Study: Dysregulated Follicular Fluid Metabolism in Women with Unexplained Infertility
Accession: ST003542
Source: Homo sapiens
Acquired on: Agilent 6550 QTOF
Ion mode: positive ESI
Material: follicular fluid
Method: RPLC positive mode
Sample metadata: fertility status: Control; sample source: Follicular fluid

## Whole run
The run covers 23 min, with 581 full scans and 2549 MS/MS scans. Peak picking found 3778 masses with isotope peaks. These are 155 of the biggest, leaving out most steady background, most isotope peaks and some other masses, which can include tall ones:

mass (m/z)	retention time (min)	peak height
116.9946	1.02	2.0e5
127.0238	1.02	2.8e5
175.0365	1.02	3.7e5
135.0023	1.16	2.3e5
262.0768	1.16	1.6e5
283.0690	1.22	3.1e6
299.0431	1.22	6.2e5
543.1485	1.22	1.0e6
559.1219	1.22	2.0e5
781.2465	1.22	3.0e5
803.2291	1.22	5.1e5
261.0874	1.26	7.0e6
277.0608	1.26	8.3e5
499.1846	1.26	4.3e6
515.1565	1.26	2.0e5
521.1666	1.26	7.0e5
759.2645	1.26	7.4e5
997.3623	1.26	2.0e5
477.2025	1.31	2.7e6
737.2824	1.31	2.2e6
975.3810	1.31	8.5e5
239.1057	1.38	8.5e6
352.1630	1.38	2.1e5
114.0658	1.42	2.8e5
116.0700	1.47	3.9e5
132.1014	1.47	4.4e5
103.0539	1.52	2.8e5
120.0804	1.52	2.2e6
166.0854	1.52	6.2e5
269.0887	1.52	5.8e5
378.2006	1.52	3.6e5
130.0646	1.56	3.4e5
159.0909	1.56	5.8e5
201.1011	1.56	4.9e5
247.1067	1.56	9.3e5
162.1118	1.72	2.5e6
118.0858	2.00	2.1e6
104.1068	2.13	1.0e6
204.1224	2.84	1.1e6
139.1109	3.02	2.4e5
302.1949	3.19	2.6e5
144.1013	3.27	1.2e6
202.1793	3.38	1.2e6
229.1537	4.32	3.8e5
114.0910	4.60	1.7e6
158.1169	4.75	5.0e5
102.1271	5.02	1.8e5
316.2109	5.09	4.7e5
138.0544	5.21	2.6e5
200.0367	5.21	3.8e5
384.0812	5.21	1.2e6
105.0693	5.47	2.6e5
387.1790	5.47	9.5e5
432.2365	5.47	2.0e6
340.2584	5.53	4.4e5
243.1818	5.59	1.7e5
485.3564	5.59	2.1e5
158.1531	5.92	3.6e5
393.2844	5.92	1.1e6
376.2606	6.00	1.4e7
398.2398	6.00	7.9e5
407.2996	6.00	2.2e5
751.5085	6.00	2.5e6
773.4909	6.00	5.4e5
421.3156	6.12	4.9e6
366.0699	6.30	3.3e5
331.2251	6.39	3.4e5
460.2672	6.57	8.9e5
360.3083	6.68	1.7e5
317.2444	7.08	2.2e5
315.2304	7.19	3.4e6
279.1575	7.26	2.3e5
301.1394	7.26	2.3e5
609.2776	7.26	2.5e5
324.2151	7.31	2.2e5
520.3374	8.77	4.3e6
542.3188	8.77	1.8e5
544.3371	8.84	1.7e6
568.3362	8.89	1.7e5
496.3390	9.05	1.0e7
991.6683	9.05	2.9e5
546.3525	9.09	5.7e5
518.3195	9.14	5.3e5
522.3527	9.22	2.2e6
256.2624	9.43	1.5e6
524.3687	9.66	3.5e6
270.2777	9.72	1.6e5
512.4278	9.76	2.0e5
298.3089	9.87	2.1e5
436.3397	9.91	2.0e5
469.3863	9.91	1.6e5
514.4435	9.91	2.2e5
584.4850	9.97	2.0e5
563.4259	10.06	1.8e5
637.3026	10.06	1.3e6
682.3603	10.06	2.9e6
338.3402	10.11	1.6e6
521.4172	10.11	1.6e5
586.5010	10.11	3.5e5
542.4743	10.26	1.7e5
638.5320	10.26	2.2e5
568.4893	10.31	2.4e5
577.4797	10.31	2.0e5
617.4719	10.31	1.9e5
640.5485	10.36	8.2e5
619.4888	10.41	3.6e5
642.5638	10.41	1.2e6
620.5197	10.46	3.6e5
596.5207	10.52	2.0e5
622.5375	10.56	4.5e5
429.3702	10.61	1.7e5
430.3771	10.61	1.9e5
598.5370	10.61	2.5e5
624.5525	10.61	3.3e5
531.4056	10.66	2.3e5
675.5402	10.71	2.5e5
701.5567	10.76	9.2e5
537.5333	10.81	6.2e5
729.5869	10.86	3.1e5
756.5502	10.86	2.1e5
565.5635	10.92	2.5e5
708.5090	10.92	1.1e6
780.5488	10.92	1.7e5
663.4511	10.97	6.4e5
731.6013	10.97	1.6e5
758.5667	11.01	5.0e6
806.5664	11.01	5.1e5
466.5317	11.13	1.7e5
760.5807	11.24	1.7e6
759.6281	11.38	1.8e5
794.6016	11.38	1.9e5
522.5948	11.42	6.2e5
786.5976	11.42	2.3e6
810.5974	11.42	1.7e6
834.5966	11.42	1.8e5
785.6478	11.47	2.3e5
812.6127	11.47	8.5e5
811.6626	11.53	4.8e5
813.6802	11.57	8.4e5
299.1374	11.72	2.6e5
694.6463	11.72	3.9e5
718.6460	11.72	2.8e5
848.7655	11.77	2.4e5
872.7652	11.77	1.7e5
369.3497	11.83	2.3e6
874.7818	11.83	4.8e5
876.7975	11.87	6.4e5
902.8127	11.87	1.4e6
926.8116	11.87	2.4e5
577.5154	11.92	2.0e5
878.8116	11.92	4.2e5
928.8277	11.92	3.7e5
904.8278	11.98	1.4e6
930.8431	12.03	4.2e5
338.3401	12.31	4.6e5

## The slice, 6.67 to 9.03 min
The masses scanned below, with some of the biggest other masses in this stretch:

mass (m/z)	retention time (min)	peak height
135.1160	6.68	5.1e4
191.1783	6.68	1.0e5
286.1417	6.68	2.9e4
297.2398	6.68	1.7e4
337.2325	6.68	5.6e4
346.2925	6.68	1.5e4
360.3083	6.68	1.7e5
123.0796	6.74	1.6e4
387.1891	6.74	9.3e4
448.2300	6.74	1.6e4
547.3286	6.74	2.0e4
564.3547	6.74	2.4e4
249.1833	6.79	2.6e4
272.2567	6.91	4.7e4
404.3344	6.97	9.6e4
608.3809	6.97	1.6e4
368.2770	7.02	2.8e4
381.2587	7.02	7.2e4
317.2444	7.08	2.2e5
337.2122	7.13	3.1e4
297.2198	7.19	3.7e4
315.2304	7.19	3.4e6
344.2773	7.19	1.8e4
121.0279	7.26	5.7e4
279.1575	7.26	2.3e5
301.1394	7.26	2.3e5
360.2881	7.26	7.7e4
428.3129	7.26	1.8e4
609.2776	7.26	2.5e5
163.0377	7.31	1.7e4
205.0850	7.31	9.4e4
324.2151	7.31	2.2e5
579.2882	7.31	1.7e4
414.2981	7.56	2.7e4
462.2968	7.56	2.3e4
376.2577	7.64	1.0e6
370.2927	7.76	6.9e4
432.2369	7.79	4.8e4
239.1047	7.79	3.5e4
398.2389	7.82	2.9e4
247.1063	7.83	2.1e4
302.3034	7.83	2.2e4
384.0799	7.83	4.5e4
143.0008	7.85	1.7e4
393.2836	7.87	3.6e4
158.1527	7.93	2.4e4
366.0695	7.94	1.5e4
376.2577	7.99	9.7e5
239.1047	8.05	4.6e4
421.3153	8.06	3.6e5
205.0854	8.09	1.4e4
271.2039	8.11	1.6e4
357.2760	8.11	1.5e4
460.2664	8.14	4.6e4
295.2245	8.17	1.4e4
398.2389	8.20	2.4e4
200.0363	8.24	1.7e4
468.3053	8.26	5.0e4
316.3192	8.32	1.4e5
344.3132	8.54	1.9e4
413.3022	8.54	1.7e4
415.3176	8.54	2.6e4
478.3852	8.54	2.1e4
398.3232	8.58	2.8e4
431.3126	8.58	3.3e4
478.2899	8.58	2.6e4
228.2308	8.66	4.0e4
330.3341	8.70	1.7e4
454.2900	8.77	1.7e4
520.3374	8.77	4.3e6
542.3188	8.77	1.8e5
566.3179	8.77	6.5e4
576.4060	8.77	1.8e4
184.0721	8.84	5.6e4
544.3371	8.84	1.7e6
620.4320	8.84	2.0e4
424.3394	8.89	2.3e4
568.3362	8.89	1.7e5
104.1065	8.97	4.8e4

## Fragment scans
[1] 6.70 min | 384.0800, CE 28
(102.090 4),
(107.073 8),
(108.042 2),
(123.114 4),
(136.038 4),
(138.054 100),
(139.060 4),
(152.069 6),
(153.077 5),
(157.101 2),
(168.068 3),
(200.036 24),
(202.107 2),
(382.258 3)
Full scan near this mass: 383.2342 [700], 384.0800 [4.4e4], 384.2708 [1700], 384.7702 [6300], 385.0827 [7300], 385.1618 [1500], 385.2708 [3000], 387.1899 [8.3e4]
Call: Level 2: Pantoprazole | C16H15F2N3O4S | [M+H]+ | COc1ccnc(CS(=O)c2nc3ccc(OC(F)F)cc3[nH]2)c1OC.
Assigned peaks:
  136.038 = C7H6NO2+
  138.054 = C7H8NO2+ (piece *c1nccc(OC)c1OC)
  152.069 = C8H10NO2+ (piece *Cc1nccc(OC)c1OC)

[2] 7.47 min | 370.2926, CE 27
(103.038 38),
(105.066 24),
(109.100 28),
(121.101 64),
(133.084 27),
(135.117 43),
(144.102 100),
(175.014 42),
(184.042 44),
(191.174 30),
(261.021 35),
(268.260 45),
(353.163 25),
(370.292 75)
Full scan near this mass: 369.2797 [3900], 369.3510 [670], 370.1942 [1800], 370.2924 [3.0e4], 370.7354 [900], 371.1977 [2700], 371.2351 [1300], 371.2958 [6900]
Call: Tentative composition C21H40NO4+. Much of the strong signal is not assigned to this ion.

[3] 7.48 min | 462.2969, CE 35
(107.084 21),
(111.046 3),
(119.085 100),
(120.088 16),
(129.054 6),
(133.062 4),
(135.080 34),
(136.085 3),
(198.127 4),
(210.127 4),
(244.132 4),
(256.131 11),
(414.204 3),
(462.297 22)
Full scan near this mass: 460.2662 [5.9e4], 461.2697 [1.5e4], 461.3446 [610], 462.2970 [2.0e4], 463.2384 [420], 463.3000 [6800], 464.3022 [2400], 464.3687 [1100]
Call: Tentative formulas, best first: C30H40NO3+ 0.79; C22H44N3O5S+ 0.21. If right, neutral C30H39NO3, [M+H]+. Assuming C30H40NO3+: fragments: 256.131 C16H18NO2+, 244.132 C15H18NO2+, 210.127 C15H16N+, 135.080 C9H11O+, 129.054 C6H9O3+, 119.085 C9H11+, 107.084 C8H11+.

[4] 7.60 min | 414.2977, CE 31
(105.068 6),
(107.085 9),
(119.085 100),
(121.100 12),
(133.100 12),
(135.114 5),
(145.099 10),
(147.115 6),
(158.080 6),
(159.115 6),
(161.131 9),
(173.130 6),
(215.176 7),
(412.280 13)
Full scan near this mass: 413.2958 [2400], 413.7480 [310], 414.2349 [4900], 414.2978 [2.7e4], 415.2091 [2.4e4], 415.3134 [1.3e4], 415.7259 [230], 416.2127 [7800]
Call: Composition C26H40NO3+; not identified further.
Assigned peaks:
  107.085 = C8H11+
  119.085 = C9H11+
  121.100 = C9H13+
  133.100 = C10H13+
  145.099 = C11H13+
  147.115 = C11H15+
  158.080 = C7H12NO3+
  159.115 = C12H15+
  161.131 = C12H17+
  173.130 = C13H17+

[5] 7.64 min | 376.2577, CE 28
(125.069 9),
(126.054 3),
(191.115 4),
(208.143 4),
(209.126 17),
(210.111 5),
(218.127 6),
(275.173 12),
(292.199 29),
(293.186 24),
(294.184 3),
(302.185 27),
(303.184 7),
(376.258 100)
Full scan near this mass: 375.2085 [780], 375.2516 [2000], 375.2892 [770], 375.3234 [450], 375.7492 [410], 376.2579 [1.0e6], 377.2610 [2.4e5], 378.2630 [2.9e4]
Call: [M+H]+ of C21H33N3O3; best candidate, uncertain: CC(C)(C)C(=O)Nc1cc(NC(=O)C(C)(C)C)cc(NC(=O)C(C)(C)C)c1.
Assigned peaks:
  125.069 = C6H9N2O+
  126.054 = C6H8NO2+
  191.115 = C11H15N2O+ loss of C10H19NO2
  208.143 = C11H18N3O+ loss of C10H16O2
  209.126 = C11H17N2O2+ loss of C10H17NO
  210.111 = C11H16NO3+ loss of C10H18N2
  218.127 = C12H16N3O+ loss of C9H18O2
  275.173 = C16H23N2O2+ loss of C5H11NO
  292.199 = C16H26N3O2+ loss of C5H8O
  293.186 = C19H23N3+•
  294.184 = C20H24NO+
  302.185 = C19H26O3+•
  376.258 = C21H34N3O3+ precursor
Candidates for C21H33N3O3 [M+H]+, with the chance of each:
  CC(C)(C)C(=O)Nc1cc(NC(=O)C(C)(C)C)cc(NC(=O)C(C)(C)C)c1 0.52
  none of these 0.48

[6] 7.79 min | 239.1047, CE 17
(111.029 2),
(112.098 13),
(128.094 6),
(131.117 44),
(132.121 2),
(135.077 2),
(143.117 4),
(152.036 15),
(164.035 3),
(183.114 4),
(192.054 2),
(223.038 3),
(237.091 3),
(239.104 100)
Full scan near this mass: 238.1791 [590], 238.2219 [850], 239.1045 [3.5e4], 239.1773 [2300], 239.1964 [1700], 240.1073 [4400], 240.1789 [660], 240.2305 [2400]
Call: [M+H]+ of C8H18N2O4S; a weak lead is 4-(2-Hydroxyethyl)-1-piperazineethanesulfonic acid, O=S(=O)(O)CCN1CCN(CCO)CC1 or something close to it.
Assigned peaks:
  131.117 = C6H15N2O+ loss of C2H4O3S
  143.117 = C7H15N2O+ loss of CH4O3S
  152.036 = C4H10NO3S+ loss of C4H9NO
  239.104 = C8H19N2O4S+ precursor
Candidates for C8H18N2O4S [M+H]+, with the chance of each:
  4-(2-Hydroxyethyl)-1-piperazineethanesulfonic acid, O=S(=O)(O)CCN1CCN(CCO)CC1 0.42
  none of these 0.58

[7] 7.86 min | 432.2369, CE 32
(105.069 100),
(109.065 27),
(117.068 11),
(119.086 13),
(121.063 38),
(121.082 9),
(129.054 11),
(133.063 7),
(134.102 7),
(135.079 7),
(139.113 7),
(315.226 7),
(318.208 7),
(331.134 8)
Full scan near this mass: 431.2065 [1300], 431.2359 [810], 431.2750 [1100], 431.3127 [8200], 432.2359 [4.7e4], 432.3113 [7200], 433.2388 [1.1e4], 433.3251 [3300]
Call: Tentative composition C24H34NO6+. This scan alone may not settle the call.
Assigned peaks:
  105.069 = C8H9+
  117.068 = C9H9+
  121.063 = C8H9O+
  129.054 = C6H9O3+
  133.063 = C9H9O+
  135.079 = C9H11O+

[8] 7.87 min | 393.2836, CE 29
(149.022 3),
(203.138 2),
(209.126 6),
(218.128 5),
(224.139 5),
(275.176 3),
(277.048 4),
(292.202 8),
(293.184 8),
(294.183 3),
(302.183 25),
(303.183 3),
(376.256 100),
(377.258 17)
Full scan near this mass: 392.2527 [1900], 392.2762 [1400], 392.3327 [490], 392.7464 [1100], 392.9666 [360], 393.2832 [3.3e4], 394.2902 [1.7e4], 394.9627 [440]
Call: Ion C21H37N4O3+, likely [M+NH4]+ of C21H33N3O3; structure open.
Assigned peaks:
  209.126 = C11H17N2O2+ loss of C10H20N2O
  293.184 = C16H25N2O3+ loss of C5H12N2
  376.256 = C21H34N3O3+ loss of NH3
Candidates for C21H33N3O3 [M+NH4]+, with the chance of each:
  CC(C)(C)C(=O)Nc1cc(NC(=O)C(C)(C)C)cc(NC(=O)C(C)(C)C)c1 0.53
  N-[3,5-bis(2-methylbutanoylamino)phenyl]-2-methylbutanamide, CCC(C)C(=O)Nc1cc(NC(=O)C(C)CC)cc(NC(=O)C(C)CC)c1 0.05
  none of these 0.42

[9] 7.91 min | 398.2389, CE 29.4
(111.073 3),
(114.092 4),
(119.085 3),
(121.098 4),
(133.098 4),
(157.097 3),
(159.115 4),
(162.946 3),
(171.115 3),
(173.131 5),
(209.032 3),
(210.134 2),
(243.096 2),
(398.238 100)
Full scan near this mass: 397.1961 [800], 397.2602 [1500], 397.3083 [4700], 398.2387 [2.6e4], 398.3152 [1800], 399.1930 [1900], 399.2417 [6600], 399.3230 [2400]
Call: [M+Na]+ of C21H33N3O3; best candidate, uncertain: CC(C)(C)C(=O)Nc1cc(NC(=O)C(C)(C)C)cc(NC(=O)C(C)(C)C)c1. This ion alone may not settle the call.
Assigned peaks:
  119.085 = C9H11+
  159.115 = C12H15+
  171.115 = C13H15+
  173.131 = C13H17+
  210.134 = C11H18N2O2+•
  243.096 = C13H16NaO3+ loss of C8H17N3
  398.238 = C21H33N3NaO3+ precursor

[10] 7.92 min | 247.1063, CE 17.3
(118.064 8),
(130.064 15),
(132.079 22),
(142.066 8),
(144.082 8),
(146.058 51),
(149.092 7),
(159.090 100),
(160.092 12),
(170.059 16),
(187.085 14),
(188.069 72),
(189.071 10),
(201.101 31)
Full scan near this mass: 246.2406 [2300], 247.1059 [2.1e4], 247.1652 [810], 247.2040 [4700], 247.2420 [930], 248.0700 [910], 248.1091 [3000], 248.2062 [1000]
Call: Likely N-Acetyltryptophan, CC(=O)NC(Cc1c[nH]c2ccccc12)C(=O)O (C13H14N2O3, [M+H]+).
Assigned peaks:
  118.064 = C8H8N+ (piece *c1c[nH]c2ccccc12)
  130.064 = C9H8N+ indolylmethyl (quinolinium)
  132.079 = C9H10N+ (piece *Cc1c[nH]c2ccccc12)
  146.058 = C9H8NO+ loss of C4H7NO2
  159.090 = C10H11N2+ tryptophan immonium
  170.059 = C11H8NO+ loss of C2H7NO2
  187.085 = C11H11N2O+ loss of C2H4O2
  188.069 = C11H10NO2+ (piece *C(Cc1c[nH]c2ccccc12)C(=O)O)
  201.101 = C12H13N2O+ loss of CH2O2
Candidates for C13H14N2O3 [M+H]+, with the chance of each:
  N-Acetyltryptophan, CC(=O)NC(Cc1c[nH]c2ccccc12)C(=O)O 0.86
  none of these 0.14

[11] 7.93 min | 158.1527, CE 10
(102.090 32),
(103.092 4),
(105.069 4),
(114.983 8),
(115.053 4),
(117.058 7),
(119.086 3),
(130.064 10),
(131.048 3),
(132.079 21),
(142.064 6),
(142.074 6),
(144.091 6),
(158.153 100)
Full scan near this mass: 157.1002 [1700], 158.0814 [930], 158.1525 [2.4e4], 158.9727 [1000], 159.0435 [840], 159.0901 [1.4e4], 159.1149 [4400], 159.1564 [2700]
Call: Tentative composition C9H20NO+. The call may need more than this one scan.

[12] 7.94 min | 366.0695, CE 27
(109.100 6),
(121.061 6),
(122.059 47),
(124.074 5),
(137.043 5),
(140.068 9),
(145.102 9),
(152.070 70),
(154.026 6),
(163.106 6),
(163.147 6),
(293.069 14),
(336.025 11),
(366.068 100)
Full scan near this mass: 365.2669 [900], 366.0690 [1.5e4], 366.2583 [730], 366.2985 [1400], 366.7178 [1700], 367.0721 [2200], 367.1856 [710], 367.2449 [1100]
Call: [M+H-H2O]+ of C16H15F2N3O4S; best candidate, uncertain: Pantoprazole, COc1ccnc(CS(=O)c2nc3cc(OC(F)F)ccc3[nH]2)c1OC.
Candidates for C16H15F2N3O4S [M+H-H2O]+, with the chance of each:
  Pantoprazole, COc1ccnc(CS(=O)c2nc3cc(OC(F)F)ccc3[nH]2)c1OC 0.58
  none of these 0.42

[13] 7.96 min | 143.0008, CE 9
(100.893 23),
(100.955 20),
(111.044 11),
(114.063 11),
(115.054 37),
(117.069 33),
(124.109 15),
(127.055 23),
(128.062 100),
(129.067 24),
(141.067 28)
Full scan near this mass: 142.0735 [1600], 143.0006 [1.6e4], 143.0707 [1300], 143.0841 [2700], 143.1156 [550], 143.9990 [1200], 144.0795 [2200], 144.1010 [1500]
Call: Unassigned.

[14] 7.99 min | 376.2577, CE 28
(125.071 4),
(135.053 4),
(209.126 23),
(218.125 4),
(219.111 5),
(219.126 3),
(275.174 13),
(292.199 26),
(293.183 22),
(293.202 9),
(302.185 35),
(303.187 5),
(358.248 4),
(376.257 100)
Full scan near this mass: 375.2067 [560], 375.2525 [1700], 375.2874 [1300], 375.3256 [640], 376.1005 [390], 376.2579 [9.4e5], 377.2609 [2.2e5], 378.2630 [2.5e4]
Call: [M+H]+ of C21H33N3O3; best candidate, uncertain: CC(C)(C)C(=O)Nc1cc(NC(=O)C(C)(C)C)cc(NC(=O)C(C)(C)C)c1.
Assigned peaks:
  135.053 = C7H7N2O+
  209.126 = C11H17N2O2+ loss of C10H17NO
  219.111 = C12H15N2O2+ loss of C9H19NO
  275.174 = C16H23N2O2+ loss of C5H11NO
  292.199 = C16H26N3O2+ loss of C5H8O
  293.183 = C16H25N2O3+ loss of C5H9N
  302.185 = C17H24N3O2+ loss of C4H10O
  376.257 = C21H34N3O3+ precursor
Candidates for C21H33N3O3 [M+H]+, with the chance of each:
  CC(C)(C)C(=O)Nc1cc(NC(=O)C(C)(C)C)cc(NC(=O)C(C)(C)C)c1 0.50
  none of these 0.50

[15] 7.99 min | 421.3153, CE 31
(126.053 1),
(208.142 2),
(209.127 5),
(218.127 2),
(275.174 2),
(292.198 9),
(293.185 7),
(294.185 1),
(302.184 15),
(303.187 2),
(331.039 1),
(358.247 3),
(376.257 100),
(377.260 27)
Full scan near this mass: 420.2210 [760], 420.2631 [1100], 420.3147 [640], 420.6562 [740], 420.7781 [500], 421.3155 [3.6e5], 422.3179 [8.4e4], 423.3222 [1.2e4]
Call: Mass differences fit C2H7N to 376.257. Tentative formulas, best first: C23H41N4O3+ 0.30.

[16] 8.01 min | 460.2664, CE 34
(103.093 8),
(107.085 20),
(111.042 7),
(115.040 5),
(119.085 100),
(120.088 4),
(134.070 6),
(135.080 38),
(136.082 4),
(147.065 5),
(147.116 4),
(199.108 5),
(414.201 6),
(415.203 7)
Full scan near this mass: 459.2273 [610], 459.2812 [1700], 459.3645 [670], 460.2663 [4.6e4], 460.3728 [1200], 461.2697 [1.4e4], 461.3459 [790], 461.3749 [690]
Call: Tentative composition C26H38NO6+. This scan alone may not settle the call.
Assigned peaks:
  107.085 = C8H11+
  119.085 = C9H11+
  135.080 = C9H11O+
  147.116 = C11H15+

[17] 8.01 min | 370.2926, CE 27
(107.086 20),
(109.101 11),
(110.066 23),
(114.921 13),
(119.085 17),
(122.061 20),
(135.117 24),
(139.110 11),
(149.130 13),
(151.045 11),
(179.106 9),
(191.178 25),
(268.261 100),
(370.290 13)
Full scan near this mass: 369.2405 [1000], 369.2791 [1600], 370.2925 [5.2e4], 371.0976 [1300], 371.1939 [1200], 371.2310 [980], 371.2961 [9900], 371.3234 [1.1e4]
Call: Composition C21H40NO4+; not identified further. This scan alone may not settle the call.
Assigned peaks:
  109.101 = C8H13+
  119.085 = C9H11+
  135.117 = C10H15+
  179.106 = C11H15O2+
  191.178 = C14H23+ loss of C7H17NO4
  268.261 = C17H34NO+ loss of C4H6O3
  370.290 = C21H40NO4+ precursor

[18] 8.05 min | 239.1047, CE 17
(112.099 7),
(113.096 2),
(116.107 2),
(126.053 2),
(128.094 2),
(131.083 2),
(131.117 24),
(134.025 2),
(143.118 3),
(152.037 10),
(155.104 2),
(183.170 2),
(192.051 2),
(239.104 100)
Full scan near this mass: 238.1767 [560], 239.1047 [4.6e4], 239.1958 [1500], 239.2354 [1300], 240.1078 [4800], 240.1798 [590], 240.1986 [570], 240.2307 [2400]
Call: Likely 4-(2-Hydroxyethyl)-1-piperazineethanesulfonic acid, O=S(=O)(O)CCN1CCN(CCO)CC1 (C8H18N2O4S, [M+H]+). This scan alone may not settle the call.
Assigned peaks:
  113.096 = C7H13O+ loss of CH6N2O3S
  116.107 = C6H14NO+ loss of C2H5NO3S
  131.117 = C6H15N2O+ (piece *N1CCN(CCO)CC1)
  134.025 = C4H8NO2S+ loss of C4H11NO2
  143.118 = C7H15N2O+ (piece *CN1CCN(CCO)CC1)
  152.037 = C4H10NO3S+ loss of C4H9NO
  239.104 = C8H19N2O4S+ precursor
Candidates for C8H18N2O4S [M+H]+, with the chance of each:
  4-(2-Hydroxyethyl)-1-piperazineethanesulfonic acid, O=S(=O)(O)CCN1CCN(CCO)CC1 0.75
  none of these 0.25

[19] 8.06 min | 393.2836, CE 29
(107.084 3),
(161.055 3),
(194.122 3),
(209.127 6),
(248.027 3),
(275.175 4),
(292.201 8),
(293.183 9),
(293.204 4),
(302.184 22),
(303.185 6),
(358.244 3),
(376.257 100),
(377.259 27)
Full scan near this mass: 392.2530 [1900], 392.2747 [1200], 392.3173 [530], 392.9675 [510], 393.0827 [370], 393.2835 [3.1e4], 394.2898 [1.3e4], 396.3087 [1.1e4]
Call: Ion C21H37N4O3+, likely [M+NH4]+ of C21H33N3O3; structure open.
Assigned peaks:
  209.127 = C11H17N2O2+ loss of C10H20N2O
  293.183 = C16H25N2O3+ loss of C5H12N2
  376.257 = C21H34N3O3+ loss of NH3
Candidates for C21H33N3O3 [M+NH4]+, with the chance of each:
  CC(C)(C)C(=O)Nc1cc(NC(=O)C(C)(C)C)cc(NC(=O)C(C)(C)C)c1 0.53
  N-[3,5-bis(2-methylbutanoylamino)phenyl]-2-methylbutanamide, CCC(C)C(=O)Nc1cc(NC(=O)C(C)CC)cc(NC(=O)C(C)CC)c1 0.05
  none of these 0.42

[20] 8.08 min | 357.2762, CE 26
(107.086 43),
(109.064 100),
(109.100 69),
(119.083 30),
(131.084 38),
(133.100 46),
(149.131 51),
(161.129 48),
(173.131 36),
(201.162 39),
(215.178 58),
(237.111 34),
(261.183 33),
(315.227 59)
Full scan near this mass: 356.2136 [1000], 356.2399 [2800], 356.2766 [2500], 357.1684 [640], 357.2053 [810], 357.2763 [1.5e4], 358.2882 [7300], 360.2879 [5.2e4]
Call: Tentative composition C24H37O2+.
Assigned peaks:
  107.086 = C8H11+
  109.064 = C7H9O+
  109.100 = C8H13+
  131.084 = C10H11+
  133.100 = C10H13+
  149.131 = C11H17+
  173.131 = C13H17+ loss of C11H20O2
  201.162 = C15H21+ loss of C9H16O2
  215.178 = C16H23+ loss of C8H14O2
  261.183 = C17H25O2+ loss of C7H12

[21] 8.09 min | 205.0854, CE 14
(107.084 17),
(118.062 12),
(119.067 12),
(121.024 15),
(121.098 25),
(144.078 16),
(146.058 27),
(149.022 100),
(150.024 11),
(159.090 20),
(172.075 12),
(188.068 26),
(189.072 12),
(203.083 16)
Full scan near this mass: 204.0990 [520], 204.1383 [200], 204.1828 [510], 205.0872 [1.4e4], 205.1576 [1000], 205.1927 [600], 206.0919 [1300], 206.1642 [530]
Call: Composition C12H13O3+; not identified further. This scan alone may not settle the call.

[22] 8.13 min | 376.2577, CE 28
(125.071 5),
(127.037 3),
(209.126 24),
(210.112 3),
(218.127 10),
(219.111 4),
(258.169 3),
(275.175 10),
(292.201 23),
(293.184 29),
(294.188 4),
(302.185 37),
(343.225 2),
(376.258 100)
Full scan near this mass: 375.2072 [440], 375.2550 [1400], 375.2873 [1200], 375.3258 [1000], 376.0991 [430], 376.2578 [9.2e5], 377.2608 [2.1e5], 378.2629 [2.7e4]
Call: [M+H]+ of C21H33N3O3; best candidate, uncertain: CC(C)(C)C(=O)Nc1cc(NC(=O)C(C)(C)C)cc(NC(=O)C(C)(C)C)c1.
Assigned peaks:
  125.071 = C6H9N2O+
  127.037 = C6H7O3+
  209.126 = C11H17N2O2+ loss of C10H17NO
  218.127 = C12H16N3O+ loss of C9H18O2
  219.111 = C12H15N2O2+ loss of C9H19NO
  292.201 = C18H28O3+•
  293.184 = C16H25N2O3+ loss of C5H9N
  376.258 = C21H34N3O3+ precursor
Candidates for C21H33N3O3 [M+H]+, with the chance of each:
  CC(C)(C)C(=O)Nc1cc(NC(=O)C(C)(C)C)cc(NC(=O)C(C)(C)C)c1 0.51
  none of these 0.49

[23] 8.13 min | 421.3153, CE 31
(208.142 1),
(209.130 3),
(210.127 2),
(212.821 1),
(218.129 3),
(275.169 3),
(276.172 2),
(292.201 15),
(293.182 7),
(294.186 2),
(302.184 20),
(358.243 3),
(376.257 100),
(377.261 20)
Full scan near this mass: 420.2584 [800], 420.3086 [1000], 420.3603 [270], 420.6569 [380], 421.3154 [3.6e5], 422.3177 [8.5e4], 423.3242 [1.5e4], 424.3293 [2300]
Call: Mass differences fit C2H7N to 376.257. Tentative formulas, best first: C23H41N4O3+ 0.17.

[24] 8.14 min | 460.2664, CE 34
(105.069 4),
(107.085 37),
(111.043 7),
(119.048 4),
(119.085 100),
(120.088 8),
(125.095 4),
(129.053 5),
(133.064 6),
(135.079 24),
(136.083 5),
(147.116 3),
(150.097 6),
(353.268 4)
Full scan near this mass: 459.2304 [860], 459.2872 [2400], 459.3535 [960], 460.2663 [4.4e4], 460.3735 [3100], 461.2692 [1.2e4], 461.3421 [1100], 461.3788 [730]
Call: Tentative composition C26H38NO6+. This scan alone may not settle the call.
Assigned peaks:
  107.085 = C8H11+
  111.043 = C6H7O2+
  119.085 = C9H11+
  129.053 = C6H9O3+
  133.064 = C9H9O+
  135.079 = C9H11O+

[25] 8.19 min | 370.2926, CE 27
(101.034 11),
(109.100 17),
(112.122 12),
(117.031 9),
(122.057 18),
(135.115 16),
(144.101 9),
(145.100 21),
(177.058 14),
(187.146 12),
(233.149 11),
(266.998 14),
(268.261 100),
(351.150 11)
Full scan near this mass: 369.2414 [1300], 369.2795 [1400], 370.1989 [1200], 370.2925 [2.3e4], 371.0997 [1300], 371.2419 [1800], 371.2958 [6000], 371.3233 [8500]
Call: Tentative composition C21H40NO4+. This scan alone may not settle the call.
Assigned peaks:
  109.100 = C8H13+
  135.115 = C10H15+
  144.101 = C7H14NO2+
  145.100 = C11H13+
  187.146 = C14H19+
  268.261 = C17H34NO+ loss of C4H6O3

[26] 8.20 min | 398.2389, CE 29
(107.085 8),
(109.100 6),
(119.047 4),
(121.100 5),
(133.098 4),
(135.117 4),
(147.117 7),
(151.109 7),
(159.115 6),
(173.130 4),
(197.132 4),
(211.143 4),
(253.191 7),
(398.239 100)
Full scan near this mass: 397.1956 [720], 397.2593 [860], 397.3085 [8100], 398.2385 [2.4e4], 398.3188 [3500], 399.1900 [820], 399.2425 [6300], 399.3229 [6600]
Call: [M+Na]+ of C21H33N3O3; best candidate, uncertain: CC(C)(C)C(=O)Nc1cc(NC(=O)C(C)(C)C)cc(NC(=O)C(C)(C)C)c1. This ion alone may not settle the call.
Assigned peaks:
  107.085 = C8H11+
  109.100 = C8H13+
  121.100 = C9H13+
  151.109 = C8H13N3+•
  159.115 = C12H15+
  173.130 = C13H17+
  211.143 = C11H19N2O2+ loss of C10H14NNaO
  398.239 = C21H33N3NaO3+ precursor

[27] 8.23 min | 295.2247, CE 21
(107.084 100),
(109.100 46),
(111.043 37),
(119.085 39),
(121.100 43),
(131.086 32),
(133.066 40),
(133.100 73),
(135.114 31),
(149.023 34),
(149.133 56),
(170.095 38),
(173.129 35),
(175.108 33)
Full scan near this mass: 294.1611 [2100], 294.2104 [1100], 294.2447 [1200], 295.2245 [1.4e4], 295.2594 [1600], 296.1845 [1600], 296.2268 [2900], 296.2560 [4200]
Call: Composition C18H31O3+; not identified further.

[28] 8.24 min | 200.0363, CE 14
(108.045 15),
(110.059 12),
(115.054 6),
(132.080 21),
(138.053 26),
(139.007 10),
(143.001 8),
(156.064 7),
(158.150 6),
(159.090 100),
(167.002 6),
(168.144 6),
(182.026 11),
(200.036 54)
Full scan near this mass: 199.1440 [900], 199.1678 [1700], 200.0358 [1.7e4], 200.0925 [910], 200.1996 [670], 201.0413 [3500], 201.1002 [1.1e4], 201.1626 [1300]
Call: Composition C8H10NO3S+; not identified further. This scan alone may not settle the call.

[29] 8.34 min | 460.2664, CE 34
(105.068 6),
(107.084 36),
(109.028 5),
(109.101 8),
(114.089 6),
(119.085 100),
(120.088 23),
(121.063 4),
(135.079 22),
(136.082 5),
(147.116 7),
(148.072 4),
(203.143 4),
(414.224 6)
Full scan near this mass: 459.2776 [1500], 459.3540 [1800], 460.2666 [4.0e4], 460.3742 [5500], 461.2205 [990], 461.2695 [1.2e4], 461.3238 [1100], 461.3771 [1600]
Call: By mass alone: 147.116 C11H15+, 135.079 C9H11O+, 119.085 C9H11+, 107.084 C8H11+.

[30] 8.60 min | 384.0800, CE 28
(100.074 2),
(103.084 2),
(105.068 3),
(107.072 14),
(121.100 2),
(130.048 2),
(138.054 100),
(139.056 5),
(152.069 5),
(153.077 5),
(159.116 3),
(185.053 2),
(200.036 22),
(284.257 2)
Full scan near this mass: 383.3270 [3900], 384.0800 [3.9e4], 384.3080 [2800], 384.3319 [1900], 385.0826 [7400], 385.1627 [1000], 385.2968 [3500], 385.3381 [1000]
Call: Tentative: Pantoprazole (C16H15F2N3O4S, [M+H]+), COc1ccnc(CS(=O)c2nc3ccc(OC(F)F)cc3[nH]2)c1OC, or a close isomer.
Assigned peaks:
  107.072 = C7H9N+•
  138.054 = C7H8NO2+
  152.069 = C8H10NO2+
  200.036 = C8H10NO3S+ loss of C8H6F2N2O

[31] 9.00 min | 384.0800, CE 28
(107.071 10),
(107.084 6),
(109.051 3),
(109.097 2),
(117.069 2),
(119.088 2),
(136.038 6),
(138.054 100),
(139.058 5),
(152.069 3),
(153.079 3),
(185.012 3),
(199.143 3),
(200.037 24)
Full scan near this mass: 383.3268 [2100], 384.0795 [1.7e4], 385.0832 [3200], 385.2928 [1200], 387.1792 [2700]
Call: Level 3: C16H15F2N3O4S | [M+H]+ | Pantoprazole or isomer | COc1ccnc(CS(=O)c2nc3ccc(OC(F)F)cc3[nH]2)c1OC.
Assigned peaks:
  136.038 = C7H6NO2+
  138.054 = C7H8NO2+
  152.069 = C8H10NO2+

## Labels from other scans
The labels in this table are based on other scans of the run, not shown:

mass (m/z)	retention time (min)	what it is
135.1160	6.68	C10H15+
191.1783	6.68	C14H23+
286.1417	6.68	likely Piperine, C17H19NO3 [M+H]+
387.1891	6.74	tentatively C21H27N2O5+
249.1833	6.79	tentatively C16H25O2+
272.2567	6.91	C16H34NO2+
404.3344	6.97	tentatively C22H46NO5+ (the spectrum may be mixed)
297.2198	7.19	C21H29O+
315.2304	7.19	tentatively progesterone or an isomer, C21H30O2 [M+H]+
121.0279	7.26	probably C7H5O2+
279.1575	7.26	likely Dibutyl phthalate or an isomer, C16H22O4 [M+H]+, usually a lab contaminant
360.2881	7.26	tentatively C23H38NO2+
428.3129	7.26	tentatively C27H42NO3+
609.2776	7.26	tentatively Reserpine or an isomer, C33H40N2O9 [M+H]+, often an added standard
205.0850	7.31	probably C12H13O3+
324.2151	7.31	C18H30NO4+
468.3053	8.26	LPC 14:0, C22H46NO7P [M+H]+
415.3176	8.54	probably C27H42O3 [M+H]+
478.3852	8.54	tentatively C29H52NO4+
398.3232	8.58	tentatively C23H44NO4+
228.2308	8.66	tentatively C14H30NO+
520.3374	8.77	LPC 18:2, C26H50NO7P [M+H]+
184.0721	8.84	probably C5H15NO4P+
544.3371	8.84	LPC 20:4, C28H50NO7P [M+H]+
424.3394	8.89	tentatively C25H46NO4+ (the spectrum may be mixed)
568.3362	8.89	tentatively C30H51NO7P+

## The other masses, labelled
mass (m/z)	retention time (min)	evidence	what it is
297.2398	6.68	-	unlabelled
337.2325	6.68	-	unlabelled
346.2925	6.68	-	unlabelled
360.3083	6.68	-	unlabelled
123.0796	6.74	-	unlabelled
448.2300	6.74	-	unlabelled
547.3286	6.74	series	likely an ethoxylated polymer, one of a series 44.026 Da apart in neutral mass
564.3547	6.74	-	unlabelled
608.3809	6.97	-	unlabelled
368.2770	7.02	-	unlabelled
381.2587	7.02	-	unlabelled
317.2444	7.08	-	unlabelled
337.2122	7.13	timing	probably [M+Na]+ of the molecule that gives 315.2304 (tentatively progesterone or an isomer)
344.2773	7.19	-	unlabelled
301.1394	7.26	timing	probably [M+Na]+ of the molecule that gives 279.1575 (likely Dibutyl phthalate or an isomer), usually a lab contaminant
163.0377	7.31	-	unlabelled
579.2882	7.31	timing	probably [2M+Na]+ of the molecule that gives 279.1575 (likely Dibutyl phthalate or an isomer), usually a lab contaminant
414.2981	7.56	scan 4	C26H40NO3+
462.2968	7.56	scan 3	unlabelled
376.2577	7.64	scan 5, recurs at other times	tentatively CC(C)(C)C(=O)Nc1cc(NC(=O)C(C)(C)C)cc(NC(=O)C(C)(C)C)c1, C21H33N3O3 [M+H]+, usually a lab contaminant (perhaps background, or a peak's tail)
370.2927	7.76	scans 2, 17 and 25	tentatively C21H40NO4+ (the spectrum may be mixed)
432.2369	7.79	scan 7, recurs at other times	tentatively C24H34NO6+ (perhaps background, or a peak's tail)
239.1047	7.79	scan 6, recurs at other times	tentatively 4-(2-Hydroxyethyl)-1-piperazineethanesulfonic acid or an isomer, C8H18N2O4S [M+H]+, usually a lab contaminant (perhaps background, or a peak's tail)
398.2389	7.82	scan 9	tentatively CC(C)(C)C(=O)Nc1cc(NC(=O)C(C)(C)C)cc(NC(=O)C(C)(C)C)c1, C21H33N3O3 [M+Na]+, usually a lab contaminant
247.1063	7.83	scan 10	likely N-Acetyltryptophan, C13H14N2O3 [M+H]+
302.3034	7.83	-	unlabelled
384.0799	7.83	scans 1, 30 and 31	putatively Pantoprazole, C16H15F2N3O4S [M+H]+
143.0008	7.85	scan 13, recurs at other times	unlabelled (perhaps background, or a peak's tail)
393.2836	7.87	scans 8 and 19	probably C21H33N3O3 [M+NH4]+
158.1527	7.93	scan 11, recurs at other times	tentatively C9H20NO+ (perhaps background, or a peak's tail)
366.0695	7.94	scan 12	tentatively Pantoprazole, C16H15F2N3O4S [M+H-H2O]+
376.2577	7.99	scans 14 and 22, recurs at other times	tentatively CC(C)(C)C(=O)Nc1cc(NC(=O)C(C)(C)C)cc(NC(=O)C(C)(C)C)c1, C21H33N3O3 [M+H]+, usually a lab contaminant (perhaps background, or a peak's tail)
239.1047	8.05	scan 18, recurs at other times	likely 4-(2-Hydroxyethyl)-1-piperazineethanesulfonic acid, C8H18N2O4S [M+H]+, usually a lab contaminant (perhaps background, or a peak's tail)
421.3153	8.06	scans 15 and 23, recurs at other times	unlabelled (perhaps background, or a peak's tail)
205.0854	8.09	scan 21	probably C12H13O3+
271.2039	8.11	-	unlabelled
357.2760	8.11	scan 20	tentatively C24H37O2+
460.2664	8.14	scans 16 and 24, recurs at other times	tentatively C26H38NO6+ (perhaps background, or a peak's tail)
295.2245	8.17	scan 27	probably C18H31O3+
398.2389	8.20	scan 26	tentatively CC(C)(C)C(=O)Nc1cc(NC(=O)C(C)(C)C)cc(NC(=O)C(C)(C)C)c1, C21H33N3O3 [M+Na]+, usually a lab contaminant
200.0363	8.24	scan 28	probably C8H10NO3S+
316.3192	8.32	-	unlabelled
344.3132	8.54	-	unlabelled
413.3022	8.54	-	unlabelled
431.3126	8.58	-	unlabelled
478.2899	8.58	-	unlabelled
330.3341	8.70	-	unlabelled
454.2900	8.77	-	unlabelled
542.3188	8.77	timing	probably [M+Na]+ of the molecule that gives 520.3374 (LPC 18:2)
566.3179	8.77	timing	probably [M+Na]+ of the molecule that gives 544.3371 (LPC 20:4)
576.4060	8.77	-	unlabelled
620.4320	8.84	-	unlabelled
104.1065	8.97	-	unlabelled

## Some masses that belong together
- At 7.19 min, 2 masses probably come from one molecule, tentatively progesterone or an isomer (C21H30O2): 315.2304 [M+H]+ and 337.2122 [M+Na]+.
- At 7.26 min, 3 masses probably come from one molecule, likely Dibutyl phthalate or an isomer (C16H22O4), usually a lab contaminant: 279.1575 [M+H]+, 301.1394 [M+Na]+ and 579.2882 [2M+Na]+.
- At 8.77 min, 2 masses probably come from one molecule, LPC 18:2 (C26H50NO7P): 520.3374 [M+H]+ and 542.3188 [M+Na]+.
- At 8.84 min, 2 masses probably come from one molecule, LPC 20:4 (C28H50NO7P): 544.3371 [M+H]+ and 566.3179 [M+Na]+.